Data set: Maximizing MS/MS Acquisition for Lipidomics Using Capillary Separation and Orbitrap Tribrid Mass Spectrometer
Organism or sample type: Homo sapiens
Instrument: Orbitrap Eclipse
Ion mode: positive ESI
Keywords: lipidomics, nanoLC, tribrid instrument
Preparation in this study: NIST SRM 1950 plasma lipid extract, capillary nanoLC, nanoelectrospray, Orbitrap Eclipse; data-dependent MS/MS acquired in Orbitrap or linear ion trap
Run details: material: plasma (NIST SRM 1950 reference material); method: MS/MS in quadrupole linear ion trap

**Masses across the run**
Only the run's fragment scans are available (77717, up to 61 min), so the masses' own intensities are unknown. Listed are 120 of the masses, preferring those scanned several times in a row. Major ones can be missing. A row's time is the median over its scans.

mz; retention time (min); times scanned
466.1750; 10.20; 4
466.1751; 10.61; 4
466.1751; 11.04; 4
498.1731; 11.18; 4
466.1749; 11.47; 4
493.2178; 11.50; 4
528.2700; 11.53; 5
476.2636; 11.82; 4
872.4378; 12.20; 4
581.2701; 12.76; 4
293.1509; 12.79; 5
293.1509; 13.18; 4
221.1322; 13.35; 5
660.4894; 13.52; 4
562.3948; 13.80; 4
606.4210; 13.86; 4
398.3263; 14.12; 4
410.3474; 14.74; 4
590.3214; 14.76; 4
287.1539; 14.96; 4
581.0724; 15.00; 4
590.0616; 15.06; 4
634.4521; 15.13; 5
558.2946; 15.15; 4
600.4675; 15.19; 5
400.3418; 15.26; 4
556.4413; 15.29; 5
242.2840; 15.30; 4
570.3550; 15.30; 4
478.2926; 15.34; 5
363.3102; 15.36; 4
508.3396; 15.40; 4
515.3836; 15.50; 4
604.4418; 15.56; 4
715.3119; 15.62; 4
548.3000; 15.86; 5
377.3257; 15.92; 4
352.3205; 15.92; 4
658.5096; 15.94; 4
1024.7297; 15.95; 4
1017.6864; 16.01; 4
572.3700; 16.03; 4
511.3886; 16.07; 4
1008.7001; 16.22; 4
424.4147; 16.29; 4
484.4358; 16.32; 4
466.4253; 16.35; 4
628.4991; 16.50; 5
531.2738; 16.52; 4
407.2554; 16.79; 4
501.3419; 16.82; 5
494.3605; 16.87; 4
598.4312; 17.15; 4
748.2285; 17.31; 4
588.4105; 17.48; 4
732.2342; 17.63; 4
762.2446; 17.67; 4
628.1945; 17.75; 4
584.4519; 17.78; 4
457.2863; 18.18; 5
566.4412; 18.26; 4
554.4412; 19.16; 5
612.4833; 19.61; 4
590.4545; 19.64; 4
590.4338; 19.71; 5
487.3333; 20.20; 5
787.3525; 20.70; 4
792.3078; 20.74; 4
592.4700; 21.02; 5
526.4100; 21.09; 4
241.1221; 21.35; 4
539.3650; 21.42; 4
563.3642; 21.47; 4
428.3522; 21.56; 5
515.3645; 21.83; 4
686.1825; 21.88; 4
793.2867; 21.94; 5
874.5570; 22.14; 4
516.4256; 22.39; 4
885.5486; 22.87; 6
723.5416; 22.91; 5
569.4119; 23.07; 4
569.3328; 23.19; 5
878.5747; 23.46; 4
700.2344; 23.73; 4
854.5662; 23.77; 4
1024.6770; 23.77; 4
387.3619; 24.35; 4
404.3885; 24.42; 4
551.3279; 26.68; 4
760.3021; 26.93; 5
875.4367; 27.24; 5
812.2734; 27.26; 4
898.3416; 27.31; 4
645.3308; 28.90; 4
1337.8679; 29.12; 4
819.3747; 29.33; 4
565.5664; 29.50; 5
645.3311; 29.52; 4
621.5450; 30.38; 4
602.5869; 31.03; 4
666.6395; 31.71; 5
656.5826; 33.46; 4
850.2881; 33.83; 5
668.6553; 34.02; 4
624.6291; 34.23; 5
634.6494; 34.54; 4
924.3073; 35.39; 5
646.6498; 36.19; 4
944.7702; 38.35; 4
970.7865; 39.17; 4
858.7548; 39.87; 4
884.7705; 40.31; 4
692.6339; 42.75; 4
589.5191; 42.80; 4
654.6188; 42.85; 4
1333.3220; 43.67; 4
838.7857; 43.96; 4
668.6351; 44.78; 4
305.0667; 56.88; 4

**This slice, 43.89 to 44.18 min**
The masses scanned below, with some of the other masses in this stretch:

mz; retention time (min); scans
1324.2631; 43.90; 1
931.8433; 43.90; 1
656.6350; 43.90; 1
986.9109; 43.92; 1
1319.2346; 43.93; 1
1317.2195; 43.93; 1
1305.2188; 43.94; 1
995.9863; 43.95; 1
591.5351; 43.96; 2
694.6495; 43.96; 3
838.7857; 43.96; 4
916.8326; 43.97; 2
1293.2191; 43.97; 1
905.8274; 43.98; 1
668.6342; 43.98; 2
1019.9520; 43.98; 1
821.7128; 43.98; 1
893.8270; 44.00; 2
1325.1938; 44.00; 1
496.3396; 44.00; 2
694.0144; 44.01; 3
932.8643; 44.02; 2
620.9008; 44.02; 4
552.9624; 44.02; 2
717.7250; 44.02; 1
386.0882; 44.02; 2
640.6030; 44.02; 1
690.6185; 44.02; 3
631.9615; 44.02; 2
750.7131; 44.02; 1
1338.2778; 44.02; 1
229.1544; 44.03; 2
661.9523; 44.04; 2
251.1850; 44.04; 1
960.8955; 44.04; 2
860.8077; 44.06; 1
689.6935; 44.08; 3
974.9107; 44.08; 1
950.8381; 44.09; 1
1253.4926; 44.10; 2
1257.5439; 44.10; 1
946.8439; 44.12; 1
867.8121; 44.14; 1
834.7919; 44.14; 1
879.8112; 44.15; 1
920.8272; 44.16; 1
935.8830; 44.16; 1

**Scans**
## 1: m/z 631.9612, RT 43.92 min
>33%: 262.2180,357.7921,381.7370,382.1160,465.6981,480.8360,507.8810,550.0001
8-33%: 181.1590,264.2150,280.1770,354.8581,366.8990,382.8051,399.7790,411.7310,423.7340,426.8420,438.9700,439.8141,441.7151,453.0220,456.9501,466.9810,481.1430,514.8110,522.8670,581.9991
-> Reads as inorganic or metal-containing ion.

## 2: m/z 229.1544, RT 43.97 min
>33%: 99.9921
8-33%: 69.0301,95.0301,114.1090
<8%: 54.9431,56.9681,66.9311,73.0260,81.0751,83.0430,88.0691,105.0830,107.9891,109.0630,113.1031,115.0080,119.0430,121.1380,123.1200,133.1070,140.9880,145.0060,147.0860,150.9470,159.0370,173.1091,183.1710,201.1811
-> Tentative composition C11H21N2O3+. This scan alone may not settle the call. Some main peaks are unassigned, so the spectrum may be mixed.

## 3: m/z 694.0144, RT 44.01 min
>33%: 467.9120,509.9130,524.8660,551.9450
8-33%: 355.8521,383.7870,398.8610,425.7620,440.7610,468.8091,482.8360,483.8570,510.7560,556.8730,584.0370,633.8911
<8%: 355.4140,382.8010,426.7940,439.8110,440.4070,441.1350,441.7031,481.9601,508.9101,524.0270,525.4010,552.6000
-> Reads as inorganic or metal-containing ion.

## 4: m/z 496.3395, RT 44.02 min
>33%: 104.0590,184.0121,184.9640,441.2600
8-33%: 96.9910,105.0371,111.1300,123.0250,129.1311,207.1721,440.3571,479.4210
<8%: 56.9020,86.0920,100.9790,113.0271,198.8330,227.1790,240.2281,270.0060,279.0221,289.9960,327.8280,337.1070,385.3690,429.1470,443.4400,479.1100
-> Tentative composition C24H51NO7P+.

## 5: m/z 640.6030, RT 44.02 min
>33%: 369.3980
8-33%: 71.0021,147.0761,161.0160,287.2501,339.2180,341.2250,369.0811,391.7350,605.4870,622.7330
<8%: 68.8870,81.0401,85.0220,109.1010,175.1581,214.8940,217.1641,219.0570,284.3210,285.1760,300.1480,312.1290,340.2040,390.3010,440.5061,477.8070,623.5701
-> Tentative composition C43H78NO2+. This scan alone may not settle the call.

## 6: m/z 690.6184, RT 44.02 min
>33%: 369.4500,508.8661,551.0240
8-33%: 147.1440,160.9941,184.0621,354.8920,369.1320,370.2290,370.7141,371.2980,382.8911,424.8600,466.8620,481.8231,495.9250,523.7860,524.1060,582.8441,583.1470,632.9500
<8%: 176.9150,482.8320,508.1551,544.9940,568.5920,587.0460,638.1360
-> Tentative composition C47H80NO2+. This scan alone may not settle the call. Some main peaks are unassigned, so the spectrum may be mixed.

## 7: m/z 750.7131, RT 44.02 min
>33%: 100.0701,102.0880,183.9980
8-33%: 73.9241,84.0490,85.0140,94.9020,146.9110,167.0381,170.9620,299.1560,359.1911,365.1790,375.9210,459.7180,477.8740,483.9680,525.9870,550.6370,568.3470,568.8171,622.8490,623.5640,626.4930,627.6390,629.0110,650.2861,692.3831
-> Tentative composition C51H92NO2+. This scan alone may not settle the call. Some main peaks are unassigned, so the spectrum may be mixed.

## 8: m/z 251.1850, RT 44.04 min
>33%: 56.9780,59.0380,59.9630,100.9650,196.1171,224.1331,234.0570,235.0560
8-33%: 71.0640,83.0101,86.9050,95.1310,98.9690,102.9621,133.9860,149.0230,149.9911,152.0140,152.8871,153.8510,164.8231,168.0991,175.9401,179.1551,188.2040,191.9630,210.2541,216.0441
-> No formula scored well. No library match.

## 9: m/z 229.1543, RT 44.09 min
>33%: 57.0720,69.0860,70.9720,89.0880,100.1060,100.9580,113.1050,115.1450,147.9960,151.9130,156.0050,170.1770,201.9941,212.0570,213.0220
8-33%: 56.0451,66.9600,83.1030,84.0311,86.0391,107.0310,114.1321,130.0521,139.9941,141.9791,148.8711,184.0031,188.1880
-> Tentative composition C11H21N2O3+. This scan alone may not settle the call. Some main peaks are unassigned, so the spectrum may be mixed.

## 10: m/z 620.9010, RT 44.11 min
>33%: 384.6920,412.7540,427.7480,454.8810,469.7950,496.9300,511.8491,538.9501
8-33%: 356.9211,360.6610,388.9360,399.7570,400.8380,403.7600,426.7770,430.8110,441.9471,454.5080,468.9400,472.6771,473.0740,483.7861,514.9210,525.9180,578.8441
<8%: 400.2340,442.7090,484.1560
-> Reads as inorganic or metal-containing ion.

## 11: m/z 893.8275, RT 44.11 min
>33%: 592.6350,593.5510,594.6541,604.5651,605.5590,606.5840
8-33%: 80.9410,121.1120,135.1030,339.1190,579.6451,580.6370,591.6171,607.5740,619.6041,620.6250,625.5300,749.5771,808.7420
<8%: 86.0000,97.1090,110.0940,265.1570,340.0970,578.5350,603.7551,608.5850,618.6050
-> Tentative composition C55H109N2O6+. This ion alone may not settle the call.

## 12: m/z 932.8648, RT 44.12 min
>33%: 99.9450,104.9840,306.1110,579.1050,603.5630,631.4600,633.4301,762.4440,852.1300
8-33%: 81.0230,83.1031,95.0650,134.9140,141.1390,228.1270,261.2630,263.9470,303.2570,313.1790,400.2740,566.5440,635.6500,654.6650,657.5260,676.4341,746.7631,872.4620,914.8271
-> Tentative composition C59H114NO6+.

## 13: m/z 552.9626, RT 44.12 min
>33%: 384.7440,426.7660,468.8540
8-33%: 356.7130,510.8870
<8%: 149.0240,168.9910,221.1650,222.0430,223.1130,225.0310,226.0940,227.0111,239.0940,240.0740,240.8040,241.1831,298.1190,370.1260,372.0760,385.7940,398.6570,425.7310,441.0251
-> Reads as inorganic or metal-containing ion.

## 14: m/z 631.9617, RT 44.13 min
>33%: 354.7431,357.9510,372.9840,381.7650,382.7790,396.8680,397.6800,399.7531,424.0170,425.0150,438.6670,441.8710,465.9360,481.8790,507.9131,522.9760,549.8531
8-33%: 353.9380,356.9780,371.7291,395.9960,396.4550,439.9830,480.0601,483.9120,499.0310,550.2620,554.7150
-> Reads as inorganic or metal-containing ion.

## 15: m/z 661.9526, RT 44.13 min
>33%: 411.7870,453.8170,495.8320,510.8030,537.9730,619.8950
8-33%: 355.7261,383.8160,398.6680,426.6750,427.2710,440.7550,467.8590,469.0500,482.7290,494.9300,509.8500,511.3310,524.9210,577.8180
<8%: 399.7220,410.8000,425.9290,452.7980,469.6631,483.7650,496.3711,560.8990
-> Reads as inorganic or metal-containing ion.

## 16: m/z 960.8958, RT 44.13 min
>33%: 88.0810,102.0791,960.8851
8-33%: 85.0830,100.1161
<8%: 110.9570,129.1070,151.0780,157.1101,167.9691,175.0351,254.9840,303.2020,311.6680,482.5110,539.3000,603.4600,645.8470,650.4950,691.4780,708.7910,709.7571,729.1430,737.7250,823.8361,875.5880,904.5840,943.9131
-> Tentative composition C61H118NO6+. Some main peaks are unassigned, so the spectrum may be mixed.

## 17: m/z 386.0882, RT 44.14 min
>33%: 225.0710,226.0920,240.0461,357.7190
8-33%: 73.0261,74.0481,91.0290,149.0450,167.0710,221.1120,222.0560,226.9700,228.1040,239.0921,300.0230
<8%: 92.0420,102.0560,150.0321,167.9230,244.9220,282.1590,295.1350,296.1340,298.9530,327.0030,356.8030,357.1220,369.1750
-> No formula scored well. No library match.

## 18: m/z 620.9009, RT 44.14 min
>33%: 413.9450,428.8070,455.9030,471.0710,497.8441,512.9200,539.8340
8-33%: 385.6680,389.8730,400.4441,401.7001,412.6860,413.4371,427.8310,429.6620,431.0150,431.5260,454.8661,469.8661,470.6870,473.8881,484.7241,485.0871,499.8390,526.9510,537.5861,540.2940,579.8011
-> Reads as inorganic or metal-containing ion.

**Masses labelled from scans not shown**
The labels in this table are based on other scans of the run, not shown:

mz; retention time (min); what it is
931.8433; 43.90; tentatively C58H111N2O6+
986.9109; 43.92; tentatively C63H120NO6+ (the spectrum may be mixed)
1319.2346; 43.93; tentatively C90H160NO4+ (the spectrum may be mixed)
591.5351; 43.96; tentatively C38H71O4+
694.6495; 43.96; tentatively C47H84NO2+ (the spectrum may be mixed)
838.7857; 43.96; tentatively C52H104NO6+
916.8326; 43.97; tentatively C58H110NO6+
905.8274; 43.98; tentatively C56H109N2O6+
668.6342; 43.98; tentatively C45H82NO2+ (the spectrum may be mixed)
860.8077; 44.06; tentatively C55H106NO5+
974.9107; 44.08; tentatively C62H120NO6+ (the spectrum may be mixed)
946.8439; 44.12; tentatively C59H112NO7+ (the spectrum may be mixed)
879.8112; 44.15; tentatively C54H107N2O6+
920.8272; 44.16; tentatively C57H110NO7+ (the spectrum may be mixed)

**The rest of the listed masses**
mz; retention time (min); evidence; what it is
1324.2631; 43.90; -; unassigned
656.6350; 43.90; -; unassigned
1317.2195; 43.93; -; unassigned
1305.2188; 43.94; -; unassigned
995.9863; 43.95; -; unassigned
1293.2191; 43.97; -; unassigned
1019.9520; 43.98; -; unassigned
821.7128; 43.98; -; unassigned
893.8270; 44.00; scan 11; tentatively C55H109N2O6+
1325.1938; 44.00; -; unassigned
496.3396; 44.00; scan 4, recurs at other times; tentatively C24H51NO7P+ (perhaps background, or a peak's tail)
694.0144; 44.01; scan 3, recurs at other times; probably an inorganic or metal-containing ion (perhaps background, or a peak's tail)
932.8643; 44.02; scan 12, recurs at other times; tentatively C59H114NO6+ (perhaps background, or a peak's tail)
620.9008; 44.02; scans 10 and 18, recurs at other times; probably an inorganic or metal-containing ion (perhaps background, or a peak's tail)
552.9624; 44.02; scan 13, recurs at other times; probably an inorganic or metal-containing ion (perhaps background, or a peak's tail)
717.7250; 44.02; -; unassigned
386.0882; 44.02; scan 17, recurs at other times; unassigned (perhaps background, or a peak's tail)
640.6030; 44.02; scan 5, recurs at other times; tentatively C43H78NO2+ (perhaps background, or a peak's tail)
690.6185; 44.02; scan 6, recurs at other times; tentatively C47H80NO2+ (the spectrum may be mixed) (perhaps background, or a peak's tail)
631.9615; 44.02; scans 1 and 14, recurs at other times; probably an inorganic or metal-containing ion (perhaps background, or a peak's tail)
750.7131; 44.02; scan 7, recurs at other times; tentatively C51H92NO2+ (the spectrum may be mixed) (perhaps background, or a peak's tail)
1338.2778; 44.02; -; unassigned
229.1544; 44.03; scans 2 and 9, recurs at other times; tentatively C11H21N2O3+ (the spectrum may be mixed) (perhaps background, or a peak's tail)
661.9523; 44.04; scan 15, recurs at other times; probably an inorganic or metal-containing ion (perhaps background, or a peak's tail)
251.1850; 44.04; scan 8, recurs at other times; unassigned (perhaps background, or a peak's tail)
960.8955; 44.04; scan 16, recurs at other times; tentatively C61H118NO6+ (the spectrum may be mixed) (perhaps background, or a peak's tail)
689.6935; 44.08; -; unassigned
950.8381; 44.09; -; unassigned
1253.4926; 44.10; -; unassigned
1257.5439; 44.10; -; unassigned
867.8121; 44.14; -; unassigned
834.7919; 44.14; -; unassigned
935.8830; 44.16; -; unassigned